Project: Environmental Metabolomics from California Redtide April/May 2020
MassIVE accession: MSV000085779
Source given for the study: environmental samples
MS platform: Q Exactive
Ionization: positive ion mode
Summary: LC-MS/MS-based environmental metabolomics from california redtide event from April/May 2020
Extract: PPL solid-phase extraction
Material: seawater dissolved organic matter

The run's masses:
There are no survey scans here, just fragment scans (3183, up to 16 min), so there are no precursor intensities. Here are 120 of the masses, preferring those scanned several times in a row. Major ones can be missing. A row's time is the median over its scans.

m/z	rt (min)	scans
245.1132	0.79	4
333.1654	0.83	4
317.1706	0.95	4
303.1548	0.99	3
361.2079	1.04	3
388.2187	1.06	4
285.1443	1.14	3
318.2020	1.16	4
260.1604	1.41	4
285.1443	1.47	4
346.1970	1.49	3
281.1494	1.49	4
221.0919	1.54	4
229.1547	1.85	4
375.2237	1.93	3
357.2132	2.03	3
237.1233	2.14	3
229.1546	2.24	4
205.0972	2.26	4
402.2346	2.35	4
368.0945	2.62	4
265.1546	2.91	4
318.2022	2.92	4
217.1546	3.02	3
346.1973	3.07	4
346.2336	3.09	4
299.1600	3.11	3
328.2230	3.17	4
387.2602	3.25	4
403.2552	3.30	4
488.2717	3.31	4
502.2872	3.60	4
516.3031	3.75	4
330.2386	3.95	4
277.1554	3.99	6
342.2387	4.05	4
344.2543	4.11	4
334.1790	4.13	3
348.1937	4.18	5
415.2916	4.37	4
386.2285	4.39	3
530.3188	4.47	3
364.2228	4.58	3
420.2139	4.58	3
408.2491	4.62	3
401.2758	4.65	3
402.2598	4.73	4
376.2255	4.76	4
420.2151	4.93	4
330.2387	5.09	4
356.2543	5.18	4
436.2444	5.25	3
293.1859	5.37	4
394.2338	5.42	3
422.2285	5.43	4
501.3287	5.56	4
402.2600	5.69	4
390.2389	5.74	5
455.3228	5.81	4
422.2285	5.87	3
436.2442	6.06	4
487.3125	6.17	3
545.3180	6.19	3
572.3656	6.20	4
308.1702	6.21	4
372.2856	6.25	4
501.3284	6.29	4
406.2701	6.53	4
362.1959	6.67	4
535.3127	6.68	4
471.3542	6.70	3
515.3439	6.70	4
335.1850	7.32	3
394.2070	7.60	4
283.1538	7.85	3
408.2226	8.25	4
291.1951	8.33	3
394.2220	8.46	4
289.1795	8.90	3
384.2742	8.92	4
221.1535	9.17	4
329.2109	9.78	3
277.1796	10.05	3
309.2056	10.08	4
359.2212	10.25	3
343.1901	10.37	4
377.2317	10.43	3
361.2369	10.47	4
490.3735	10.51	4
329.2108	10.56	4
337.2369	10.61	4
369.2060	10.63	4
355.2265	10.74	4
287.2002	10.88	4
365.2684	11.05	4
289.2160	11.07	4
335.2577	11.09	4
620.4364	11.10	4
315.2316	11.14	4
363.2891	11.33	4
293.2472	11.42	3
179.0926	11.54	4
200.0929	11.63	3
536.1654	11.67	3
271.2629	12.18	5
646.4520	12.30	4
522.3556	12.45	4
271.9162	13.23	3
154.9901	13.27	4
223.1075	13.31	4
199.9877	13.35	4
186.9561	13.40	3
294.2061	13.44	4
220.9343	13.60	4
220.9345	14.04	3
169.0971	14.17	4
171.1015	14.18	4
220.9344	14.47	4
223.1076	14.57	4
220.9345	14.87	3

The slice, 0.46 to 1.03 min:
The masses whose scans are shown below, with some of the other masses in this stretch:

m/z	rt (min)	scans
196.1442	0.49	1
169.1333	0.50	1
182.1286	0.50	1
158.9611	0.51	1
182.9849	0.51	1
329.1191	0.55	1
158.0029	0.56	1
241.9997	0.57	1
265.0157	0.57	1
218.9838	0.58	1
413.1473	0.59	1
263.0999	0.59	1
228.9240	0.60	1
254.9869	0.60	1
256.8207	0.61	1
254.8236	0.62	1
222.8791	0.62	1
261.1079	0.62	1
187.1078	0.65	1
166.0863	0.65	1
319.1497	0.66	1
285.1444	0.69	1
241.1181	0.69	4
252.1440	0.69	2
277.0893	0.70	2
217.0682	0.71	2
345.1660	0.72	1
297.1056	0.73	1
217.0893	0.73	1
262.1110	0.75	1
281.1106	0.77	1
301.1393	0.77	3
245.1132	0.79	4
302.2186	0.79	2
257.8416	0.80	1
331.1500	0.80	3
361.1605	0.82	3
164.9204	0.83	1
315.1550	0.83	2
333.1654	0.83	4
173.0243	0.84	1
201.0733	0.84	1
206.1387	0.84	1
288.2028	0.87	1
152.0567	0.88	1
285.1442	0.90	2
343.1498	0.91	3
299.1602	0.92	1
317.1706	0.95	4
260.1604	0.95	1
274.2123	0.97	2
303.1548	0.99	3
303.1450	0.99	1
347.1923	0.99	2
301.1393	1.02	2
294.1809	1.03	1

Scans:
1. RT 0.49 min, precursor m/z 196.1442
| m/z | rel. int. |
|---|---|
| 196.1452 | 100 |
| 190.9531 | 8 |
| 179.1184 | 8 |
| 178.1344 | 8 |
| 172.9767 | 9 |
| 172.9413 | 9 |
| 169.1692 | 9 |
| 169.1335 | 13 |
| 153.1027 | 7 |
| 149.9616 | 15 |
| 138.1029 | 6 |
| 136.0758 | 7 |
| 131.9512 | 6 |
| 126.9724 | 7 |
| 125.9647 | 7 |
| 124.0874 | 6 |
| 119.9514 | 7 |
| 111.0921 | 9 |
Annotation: Best ion formula, uncertain: C10H18N3O+. Confidence 0.63.
Peaks:
m/z 196.1452 C10H18N3O+ (precursor)
m/z 179.1184 C10H15N2O+ (loss of NH3)
m/z 178.1344 C10H16N3+ (loss of H2O)
m/z 169.1335 C9H17N2O+ (loss of HCN)
m/z 153.1027 C8H13N2O+ (loss of C2H5N)
m/z 138.1029 C7H12N3+ (loss of C3H6O)
m/z 136.0758 C8H10NO+ (loss of C2H8N2)
m/z 124.0874 C6H10N3+ (loss of C4H8O)
m/z 111.0921 C6H11N2+ (loss of C4H7NO)

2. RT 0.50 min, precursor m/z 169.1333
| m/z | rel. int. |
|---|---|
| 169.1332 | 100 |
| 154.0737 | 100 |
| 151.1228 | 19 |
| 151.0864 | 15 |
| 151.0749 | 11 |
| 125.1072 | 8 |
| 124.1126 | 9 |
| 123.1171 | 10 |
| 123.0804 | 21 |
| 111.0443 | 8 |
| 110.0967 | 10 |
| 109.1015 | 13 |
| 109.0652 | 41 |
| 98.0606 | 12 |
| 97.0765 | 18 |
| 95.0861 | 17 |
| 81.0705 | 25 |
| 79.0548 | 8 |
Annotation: C9H17N2O+; most likely C9H16N2O as [M+H]+. No structure assigned. Confidence 0.82.
Chance of each structure for C9H16N2O [M+H]+:
3,9-diazaspiro[5.5]undecan-4-one, O=C1CC2(CCNCC2)CCN1: 0.04
10-methyl-3,10-diazabicyclo[4.3.1]decan-4-one, CN1C2CCCC1CC(=O)NC2: 0.04
1,9-diazaspiro[5.5]undecan-2-one, O=C1CCCC2(CCNCC2)N1: 0.03
not listed: 0.89
Peaks:
m/z 169.1332 C9H17N2O+ (precursor)
m/z 151.1228 C9H15N2+ (loss of H2O)
m/z 125.1072 C7H13N2+ (loss of C2H4O)
m/z 124.1126 C8H14N+ (loss of CH3NO)
m/z 123.0804 C8H11O+ (loss of CH6N2)
m/z 110.0967 C7H12N+ (loss of C2H5NO)
m/z 109.1015 C8H13+ (loss of CH4N2O)
m/z 109.0652 C7H9O+ (loss of C2H8N2)
m/z 98.0606 C5H8NO+ (loss of C4H9N)
m/z 97.0765 C5H9N2+ (loss of C4H8O)
m/z 95.0861 C7H11+ (loss of C2H6N2O)
m/z 81.0705 C6H9+ (loss of C3H8N2O)
m/z 79.0548 C6H7+ (loss of C3H10N2O)

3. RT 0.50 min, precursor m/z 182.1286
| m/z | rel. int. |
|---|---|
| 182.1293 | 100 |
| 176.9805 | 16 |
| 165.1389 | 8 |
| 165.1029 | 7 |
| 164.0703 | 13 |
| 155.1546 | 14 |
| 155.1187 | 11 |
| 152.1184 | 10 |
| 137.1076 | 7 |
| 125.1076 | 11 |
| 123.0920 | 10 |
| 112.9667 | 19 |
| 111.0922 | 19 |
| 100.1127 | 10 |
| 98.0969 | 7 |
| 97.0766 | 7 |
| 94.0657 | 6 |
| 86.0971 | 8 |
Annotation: C9H16N3O+; most likely C9H15N3O as [M+H]+. No structure assigned. Confidence 0.78.
Peaks:
m/z 182.1293 C9H16N3O+ (precursor)
m/z 165.1029 C9H13N2O+ (loss of NH3)
m/z 155.1187 C8H15N2O+ (loss of HCN)
m/z 152.1184 C8H14N3+ (loss of CH2O)
m/z 137.1076 C8H13N2+ (loss of CH3NO)
m/z 125.1076 C7H13N2+ (loss of C2H3NO)
m/z 123.0920 C7H11N2+ (loss of C2H5NO)
m/z 111.0922 C6H11N2+ (loss of C3H5NO)
m/z 100.1127 C6H14N+ (loss of C3H2N2O)
m/z 98.0969 C6H12N+ (loss of C3H4N2O)
m/z 97.0766 C5H9N2+ (loss of C4H7NO)
m/z 94.0657 C6H8N+ (loss of C3H8N2O)
m/z 86.0971 C5H12N+ (loss of C4H4N2O)

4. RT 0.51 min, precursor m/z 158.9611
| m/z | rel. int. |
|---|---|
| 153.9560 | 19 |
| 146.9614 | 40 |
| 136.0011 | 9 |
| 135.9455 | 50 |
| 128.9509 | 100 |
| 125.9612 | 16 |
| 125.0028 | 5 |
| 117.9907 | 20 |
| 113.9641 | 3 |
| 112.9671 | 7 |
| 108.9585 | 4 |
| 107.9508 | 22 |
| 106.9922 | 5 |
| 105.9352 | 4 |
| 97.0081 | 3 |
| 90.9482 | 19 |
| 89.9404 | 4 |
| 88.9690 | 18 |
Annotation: Reads as inorganic or metal-containing ion. Confidence 0.80.

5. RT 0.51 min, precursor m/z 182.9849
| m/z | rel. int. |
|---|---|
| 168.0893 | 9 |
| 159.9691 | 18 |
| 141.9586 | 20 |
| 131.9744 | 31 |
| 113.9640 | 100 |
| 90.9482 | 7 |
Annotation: Reads as inorganic or metal-containing ion. This scan alone may not settle the call. Confidence 0.78.

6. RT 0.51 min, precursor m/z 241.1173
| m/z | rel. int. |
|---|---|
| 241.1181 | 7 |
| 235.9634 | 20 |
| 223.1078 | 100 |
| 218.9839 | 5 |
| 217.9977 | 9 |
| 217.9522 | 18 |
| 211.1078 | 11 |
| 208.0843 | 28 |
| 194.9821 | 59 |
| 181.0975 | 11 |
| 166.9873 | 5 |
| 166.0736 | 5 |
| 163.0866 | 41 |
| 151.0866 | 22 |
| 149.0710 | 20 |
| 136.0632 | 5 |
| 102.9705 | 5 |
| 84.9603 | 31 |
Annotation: C11H17N2O4+; most likely C11H16N2O4 as [M+H]+. No structure assigned. This scan alone may not settle the call. Confidence 0.81.
Peaks:
m/z 241.1181 C11H17N2O4+ (precursor)
m/z 223.1078 C11H15N2O3+ (loss of H2O)
m/z 211.1078 C10H15N2O3+ (loss of CH2O)
m/z 208.0843 C10H12N2O3+•
m/z 181.0975 C9H13N2O2+ (loss of C2H4O2)
m/z 163.0866 C9H11N2O+ (loss of C2H6O3)
m/z 151.0866 C8H11N2O+ (loss of C3H6O3)
m/z 149.0710 C8H9N2O+ (loss of C3H8O3)

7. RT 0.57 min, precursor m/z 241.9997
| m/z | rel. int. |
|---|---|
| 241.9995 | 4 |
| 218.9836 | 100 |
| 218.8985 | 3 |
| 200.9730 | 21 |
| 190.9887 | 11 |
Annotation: Reads as inorganic or metal-containing ion. Confidence 0.80.

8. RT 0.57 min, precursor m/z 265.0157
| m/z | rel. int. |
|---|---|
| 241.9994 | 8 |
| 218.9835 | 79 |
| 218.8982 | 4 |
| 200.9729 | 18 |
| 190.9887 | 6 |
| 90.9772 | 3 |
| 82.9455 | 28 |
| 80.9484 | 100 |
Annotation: Reads as inorganic or metal-containing ion. Confidence 0.80.

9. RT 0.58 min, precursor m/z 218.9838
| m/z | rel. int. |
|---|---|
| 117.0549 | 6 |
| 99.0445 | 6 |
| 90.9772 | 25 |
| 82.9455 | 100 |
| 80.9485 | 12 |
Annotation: Reads as inorganic or metal-containing ion. This scan alone may not settle the call. Confidence 0.78.

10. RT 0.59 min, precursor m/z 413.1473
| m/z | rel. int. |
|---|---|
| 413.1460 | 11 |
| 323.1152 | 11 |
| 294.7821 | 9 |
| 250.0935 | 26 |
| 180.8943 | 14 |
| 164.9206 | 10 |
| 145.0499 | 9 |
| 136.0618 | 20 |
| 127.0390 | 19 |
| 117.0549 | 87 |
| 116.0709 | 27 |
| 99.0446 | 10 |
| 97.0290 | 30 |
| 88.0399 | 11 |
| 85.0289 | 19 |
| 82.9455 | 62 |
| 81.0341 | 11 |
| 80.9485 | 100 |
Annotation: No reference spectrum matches. No confident formula. Low-mass fragments fit 145.0499 C6H9O4+, 136.0618 C5H6N5+, 127.0390 C6H7O3+, 117.0549 C5H9O3+, 116.0709 C5H10NO2+, 99.0446 C5H7O2+, 97.0290 C5H5O2+, 85.0289 C4H5O2+. Commonly read as 136.0618 (protonated adenine), though other structures fit.

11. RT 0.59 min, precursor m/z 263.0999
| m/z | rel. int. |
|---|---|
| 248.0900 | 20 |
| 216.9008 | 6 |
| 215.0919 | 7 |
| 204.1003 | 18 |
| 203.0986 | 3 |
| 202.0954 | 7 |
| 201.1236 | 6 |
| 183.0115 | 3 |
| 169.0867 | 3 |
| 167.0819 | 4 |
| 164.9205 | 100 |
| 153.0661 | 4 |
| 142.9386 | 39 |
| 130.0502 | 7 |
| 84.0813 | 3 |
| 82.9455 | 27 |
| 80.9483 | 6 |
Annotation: Ion formula C11H16N2NaO4+; adduct and structure open. This ion alone may not settle the call.

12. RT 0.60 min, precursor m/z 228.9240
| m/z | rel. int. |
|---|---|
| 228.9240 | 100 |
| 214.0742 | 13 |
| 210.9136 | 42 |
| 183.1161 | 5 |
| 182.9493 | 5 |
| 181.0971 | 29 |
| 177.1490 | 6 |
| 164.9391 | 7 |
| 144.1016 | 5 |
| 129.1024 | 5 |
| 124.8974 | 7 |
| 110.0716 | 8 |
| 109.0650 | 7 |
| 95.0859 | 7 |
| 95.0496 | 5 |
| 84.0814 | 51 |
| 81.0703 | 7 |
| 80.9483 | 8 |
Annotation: Reads as inorganic or metal-containing ion. This scan alone may not settle the call. Confidence 0.78.

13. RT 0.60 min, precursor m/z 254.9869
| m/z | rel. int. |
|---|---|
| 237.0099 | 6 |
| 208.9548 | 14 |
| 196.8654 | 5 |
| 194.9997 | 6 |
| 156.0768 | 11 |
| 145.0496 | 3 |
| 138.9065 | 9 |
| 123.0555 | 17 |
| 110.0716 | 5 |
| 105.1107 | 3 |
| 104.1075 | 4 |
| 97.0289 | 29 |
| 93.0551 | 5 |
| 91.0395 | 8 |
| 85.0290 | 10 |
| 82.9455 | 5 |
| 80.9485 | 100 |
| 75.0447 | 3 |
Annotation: Reads as inorganic or metal-containing ion. This scan alone may not settle the call. Confidence 0.78.

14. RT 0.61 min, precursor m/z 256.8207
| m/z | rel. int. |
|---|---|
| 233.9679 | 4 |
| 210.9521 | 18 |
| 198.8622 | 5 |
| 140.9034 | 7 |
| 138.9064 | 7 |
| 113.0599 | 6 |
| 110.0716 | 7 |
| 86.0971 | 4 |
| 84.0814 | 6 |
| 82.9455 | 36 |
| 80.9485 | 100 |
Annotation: Reads as inorganic or metal-containing ion. Confidence 0.80.

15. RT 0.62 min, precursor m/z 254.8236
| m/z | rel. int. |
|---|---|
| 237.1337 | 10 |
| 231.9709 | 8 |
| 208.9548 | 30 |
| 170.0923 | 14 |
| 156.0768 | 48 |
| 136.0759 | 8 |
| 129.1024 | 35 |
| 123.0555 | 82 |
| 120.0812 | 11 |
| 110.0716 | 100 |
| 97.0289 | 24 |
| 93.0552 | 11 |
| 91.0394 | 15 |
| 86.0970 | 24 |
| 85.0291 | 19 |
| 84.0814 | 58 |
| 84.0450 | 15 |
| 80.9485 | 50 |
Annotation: Reads as inorganic or metal-containing ion. This scan alone may not settle the call. Confidence 0.78.

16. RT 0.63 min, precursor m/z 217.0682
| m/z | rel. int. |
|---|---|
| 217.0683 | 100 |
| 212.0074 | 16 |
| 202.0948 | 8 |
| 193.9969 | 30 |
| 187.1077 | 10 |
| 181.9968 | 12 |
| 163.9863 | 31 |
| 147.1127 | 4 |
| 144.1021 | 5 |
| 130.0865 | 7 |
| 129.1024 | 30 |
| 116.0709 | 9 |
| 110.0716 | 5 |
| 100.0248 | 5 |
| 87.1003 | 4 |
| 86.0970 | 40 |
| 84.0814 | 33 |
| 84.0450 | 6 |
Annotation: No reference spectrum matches. No confident formula. Low-mass fragments fit 110.0716 C5H8N3+.

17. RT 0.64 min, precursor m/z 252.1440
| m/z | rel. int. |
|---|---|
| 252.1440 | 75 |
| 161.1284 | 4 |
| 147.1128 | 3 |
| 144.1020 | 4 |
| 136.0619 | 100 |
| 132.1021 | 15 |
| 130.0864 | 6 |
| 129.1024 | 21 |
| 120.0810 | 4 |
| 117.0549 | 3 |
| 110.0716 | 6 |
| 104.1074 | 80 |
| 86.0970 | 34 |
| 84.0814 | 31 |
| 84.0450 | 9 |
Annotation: C10H22NO6+; most likely C10H22NO6 as [M]+. No structure assigned. This scan alone may not settle the call. Confidence 0.74.
Chance of each structure for C10H22NO6 [M]+:
C[N+](C)(C)CCOC(=O)C(O)C(O)C(O)CO (in silico): 0.14
not listed: 0.86
Peaks:
m/z 252.1440 C10H22NO6+ (precursor)
m/z 144.1020 C7H14NO2+
m/z 132.1021 C6H14NO2+
m/z 130.0864 C6H12NO2+
m/z 120.0810 C8H10N+
m/z 104.1074 C5H14NO+
m/z 86.0970 C5H12N+
m/z 84.0814 C5H10N+
m/z 84.0450 C4H6NO+

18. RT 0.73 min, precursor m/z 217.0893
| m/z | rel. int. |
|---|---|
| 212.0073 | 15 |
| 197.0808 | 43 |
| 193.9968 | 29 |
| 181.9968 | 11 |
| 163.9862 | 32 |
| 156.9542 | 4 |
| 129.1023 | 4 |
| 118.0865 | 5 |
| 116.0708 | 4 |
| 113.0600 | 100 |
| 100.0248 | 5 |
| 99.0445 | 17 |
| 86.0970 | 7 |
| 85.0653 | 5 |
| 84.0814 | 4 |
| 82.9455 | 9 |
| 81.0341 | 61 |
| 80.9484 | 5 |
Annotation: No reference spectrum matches. No confident formula. Low-mass fragments fit 113.0600 C6H9O2+, 99.0445 C5H7O2+.

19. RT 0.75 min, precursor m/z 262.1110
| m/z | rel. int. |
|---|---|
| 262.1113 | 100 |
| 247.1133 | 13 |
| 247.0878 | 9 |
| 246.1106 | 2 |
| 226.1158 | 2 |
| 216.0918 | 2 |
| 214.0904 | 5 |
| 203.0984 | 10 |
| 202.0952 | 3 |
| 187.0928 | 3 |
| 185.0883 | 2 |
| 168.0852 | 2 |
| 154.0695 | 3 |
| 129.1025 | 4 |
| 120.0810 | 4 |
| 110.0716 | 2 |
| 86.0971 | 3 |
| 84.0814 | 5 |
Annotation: Best ion formula, uncertain: C10H17N2O6+. The selected precursor is its M+1 isotope peak.

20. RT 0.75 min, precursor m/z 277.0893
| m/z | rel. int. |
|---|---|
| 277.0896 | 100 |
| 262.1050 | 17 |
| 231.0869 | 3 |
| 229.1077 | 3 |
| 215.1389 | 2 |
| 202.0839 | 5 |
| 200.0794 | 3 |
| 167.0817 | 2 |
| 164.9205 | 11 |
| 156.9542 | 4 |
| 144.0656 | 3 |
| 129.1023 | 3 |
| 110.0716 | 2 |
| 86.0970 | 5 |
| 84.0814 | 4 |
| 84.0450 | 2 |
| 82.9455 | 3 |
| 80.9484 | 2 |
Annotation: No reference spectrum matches. No confident formula. Low-mass fragments fit 167.0817 C8H11N2O2+, 144.0656 C6H10NO3+, 129.1023 C6H13N2O+, 110.0716 C5H8N3+.

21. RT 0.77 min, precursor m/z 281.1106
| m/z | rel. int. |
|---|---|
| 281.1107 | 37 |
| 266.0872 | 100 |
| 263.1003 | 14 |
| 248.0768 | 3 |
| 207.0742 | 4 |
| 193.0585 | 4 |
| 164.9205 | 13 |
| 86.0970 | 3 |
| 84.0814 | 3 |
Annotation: Best ion formula, uncertain: C11H18N2NaO5+. Confidence 0.53.
Chance of each structure for C11H18N2O5 [M+Na]+:
COC1=C(N)CC(O)(CO)CC1=NC=C(O)CO (in silico): 0.16
not listed: 0.84
Peaks:
m/z 281.1107 C11H18N2NaO5+ (precursor)
m/z 266.0872 C10H15N2NaO5+•
m/z 263.1003 C11H16N2NaO4+ (loss of H2O)

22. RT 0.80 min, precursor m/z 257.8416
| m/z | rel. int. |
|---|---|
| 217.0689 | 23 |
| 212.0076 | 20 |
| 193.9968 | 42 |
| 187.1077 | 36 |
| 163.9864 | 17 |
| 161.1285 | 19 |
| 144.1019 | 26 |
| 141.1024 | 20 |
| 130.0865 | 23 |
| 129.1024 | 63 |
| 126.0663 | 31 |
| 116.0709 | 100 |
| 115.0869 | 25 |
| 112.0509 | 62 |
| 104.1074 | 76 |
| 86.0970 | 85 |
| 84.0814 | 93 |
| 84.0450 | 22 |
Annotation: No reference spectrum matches. No confident formula.

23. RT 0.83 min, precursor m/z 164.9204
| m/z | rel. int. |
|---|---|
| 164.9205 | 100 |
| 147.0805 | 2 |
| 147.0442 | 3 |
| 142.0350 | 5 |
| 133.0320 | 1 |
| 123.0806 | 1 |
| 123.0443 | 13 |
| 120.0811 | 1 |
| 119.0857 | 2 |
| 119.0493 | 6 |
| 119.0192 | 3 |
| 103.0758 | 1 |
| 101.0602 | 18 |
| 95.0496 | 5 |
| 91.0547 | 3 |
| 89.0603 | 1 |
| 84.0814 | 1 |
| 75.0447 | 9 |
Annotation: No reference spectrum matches. No confident formula.

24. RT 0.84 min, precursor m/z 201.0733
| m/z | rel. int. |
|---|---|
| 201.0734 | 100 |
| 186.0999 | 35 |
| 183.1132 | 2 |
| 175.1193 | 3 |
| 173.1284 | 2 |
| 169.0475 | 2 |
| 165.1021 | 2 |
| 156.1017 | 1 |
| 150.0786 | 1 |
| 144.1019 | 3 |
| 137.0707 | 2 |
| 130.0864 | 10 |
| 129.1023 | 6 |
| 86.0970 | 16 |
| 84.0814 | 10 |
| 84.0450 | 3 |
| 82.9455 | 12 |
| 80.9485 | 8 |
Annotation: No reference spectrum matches. No confident formula. Low-mass fragments fit 137.0707 C7H9N2O+.

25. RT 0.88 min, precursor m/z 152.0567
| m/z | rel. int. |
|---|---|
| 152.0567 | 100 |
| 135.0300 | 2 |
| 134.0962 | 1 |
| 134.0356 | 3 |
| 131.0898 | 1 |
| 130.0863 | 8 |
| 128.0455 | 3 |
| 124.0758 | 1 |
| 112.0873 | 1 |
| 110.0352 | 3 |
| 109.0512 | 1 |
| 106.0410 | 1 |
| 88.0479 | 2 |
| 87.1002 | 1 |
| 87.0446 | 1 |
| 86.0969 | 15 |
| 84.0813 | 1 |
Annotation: Ion formula C5H6N5O+; adduct and structure open.

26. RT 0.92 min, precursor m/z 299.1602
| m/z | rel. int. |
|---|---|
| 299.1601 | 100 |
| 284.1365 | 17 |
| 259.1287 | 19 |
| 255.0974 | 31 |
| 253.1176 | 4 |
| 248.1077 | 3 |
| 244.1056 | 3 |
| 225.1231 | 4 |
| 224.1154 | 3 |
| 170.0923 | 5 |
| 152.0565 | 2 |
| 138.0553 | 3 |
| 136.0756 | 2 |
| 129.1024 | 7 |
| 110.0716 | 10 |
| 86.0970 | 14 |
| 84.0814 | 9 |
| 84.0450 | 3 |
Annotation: Best ion formula, uncertain: C14H23N2O5+. This ion alone may not settle the call. Confidence 0.65.
Peaks:
m/z 299.1601 C14H23N2O5+ (precursor)
m/z 284.1365 C13H20N2O5+•
m/z 259.1287 C11H19N2O5+ (loss of C3H4)
m/z 255.0974 C11H15N2O5+ (loss of C3H8)
m/z 253.1176 C12H17N2O4+ (loss of C2H6O)
m/z 225.1231 C11H17N2O3+ (loss of C3H6O2)
m/z 224.1154 C11H16N2O3+•
m/z 138.0553 C7H8NO2+
m/z 136.0756 C8H10NO+
m/z 129.1024 C6H13N2O+
m/z 86.0970 C5H12N+
m/z 84.0814 C5H10N+
m/z 84.0450 C4H6NO+

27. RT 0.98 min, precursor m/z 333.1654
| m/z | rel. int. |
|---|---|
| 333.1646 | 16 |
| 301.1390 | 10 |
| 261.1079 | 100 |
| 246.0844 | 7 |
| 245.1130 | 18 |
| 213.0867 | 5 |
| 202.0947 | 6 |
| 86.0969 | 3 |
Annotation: Best ion formula, uncertain: C14H25N2O7+. This ion alone may not settle the call. Confidence 0.81.
Peaks:
m/z 333.1646 C14H25N2O7+ (precursor)
m/z 301.1390 C13H21N2O6+ (loss of CH4O)
m/z 261.1079 C10H17N2O6+ (loss of C4H8O)
m/z 245.1130 C10H17N2O5+ (loss of C4H8O2)
m/z 213.0867 C9H13N2O4+

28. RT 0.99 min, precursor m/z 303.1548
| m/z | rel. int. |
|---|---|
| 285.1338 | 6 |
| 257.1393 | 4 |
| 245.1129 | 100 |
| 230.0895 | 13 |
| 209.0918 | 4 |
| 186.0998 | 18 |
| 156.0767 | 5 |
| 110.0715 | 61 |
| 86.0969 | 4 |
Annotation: Best ion formula, uncertain: C13H23N2O6+. Confidence 0.60.
Chance of each structure for C13H22N2O6 [M+H]+:
Palythinol, COC1=C(NCC(=O)O)CC(O)(CO)CC1=NC(C)CO: 0.45
not listed: 0.55
Peaks:
m/z 245.1129 C10H17N2O5+ (loss of C3H6O)
m/z 230.0895 C9H14N2O5+•
m/z 209.0918 C10H13N2O3+

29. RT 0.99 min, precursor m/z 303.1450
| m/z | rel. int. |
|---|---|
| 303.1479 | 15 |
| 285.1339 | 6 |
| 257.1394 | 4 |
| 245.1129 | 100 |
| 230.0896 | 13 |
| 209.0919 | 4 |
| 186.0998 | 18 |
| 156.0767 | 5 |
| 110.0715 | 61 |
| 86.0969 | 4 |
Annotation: C15H19N4O3+; most likely C15H18N4O3 as [M+H]+. No structure assigned. Some main peaks are unassigned, so the spectrum may be mixed.

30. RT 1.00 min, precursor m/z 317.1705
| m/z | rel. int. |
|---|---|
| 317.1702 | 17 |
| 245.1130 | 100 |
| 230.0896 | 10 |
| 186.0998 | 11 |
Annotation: C14H25N2O6+; most likely C14H24N2O6 as [M+H]+. No structure assigned. Confidence 0.73. Class: Carboxylic acids and derivatives.
Peaks:
m/z 317.1702 C14H25N2O6+ (precursor)
m/z 245.1130 C10H17N2O5+ (loss of C4H8O)

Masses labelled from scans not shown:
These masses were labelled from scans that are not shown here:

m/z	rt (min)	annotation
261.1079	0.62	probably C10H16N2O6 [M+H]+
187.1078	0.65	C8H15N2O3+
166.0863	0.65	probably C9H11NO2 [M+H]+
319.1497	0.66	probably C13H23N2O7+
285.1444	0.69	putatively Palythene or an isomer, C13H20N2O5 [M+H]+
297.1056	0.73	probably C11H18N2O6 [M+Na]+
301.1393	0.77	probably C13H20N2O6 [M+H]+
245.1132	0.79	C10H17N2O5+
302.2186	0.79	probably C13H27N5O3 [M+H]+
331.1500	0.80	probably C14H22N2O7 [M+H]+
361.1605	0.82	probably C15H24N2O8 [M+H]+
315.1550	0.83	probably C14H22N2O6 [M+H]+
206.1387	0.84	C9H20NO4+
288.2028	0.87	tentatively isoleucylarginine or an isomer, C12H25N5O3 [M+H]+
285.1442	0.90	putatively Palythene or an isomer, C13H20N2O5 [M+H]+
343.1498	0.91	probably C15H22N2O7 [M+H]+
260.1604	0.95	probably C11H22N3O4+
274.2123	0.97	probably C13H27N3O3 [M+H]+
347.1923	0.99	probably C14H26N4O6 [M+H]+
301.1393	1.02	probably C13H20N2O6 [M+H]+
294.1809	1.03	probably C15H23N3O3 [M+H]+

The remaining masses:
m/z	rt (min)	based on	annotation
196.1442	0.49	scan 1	tentatively C10H18N3O+
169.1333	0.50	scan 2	probably C9H16N2O [M+H]+
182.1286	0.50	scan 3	probably C9H15N3O [M+H]+
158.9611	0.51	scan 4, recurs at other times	probably an inorganic or metal-containing ion (perhaps background, or a peak's tail)
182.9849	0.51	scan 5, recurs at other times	probably an inorganic or metal-containing ion (perhaps background, or a peak's tail)
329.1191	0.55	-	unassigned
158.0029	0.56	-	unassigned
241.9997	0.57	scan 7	probably an inorganic or metal-containing ion
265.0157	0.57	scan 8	probably an inorganic or metal-containing ion
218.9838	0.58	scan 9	probably an inorganic or metal-containing ion
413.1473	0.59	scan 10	unassigned
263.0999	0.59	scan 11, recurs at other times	probably C11H16N2NaO4+ (perhaps background, or a peak's tail)
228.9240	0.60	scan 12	probably an inorganic or metal-containing ion
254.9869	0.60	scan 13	probably an inorganic or metal-containing ion
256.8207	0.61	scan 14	probably an inorganic or metal-containing ion
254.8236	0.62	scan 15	probably an inorganic or metal-containing ion
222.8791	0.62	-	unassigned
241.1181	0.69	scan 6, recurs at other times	probably C11H16N2O4 [M+H]+ (perhaps background, or a peak's tail)
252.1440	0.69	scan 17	probably C10H22NO6 [M]+
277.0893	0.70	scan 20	unassigned
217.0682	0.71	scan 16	unassigned
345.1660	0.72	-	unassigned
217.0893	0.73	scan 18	unassigned
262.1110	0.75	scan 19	perhaps an isotope peak of C10H17N2O6+
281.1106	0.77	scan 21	tentatively C11H18N2NaO5+
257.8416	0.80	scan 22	unassigned
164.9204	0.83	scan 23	unassigned
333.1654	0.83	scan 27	tentatively C14H25N2O7+
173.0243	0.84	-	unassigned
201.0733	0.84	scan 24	unassigned
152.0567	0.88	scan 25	probably C5H6N5O+
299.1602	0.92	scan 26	tentatively C14H23N2O5+
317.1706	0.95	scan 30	probably C14H24N2O6 [M+H]+
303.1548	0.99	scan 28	tentatively C13H23N2O6+
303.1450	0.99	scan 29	probably C15H18N4O3 [M+H]+ (the spectrum may be mixed)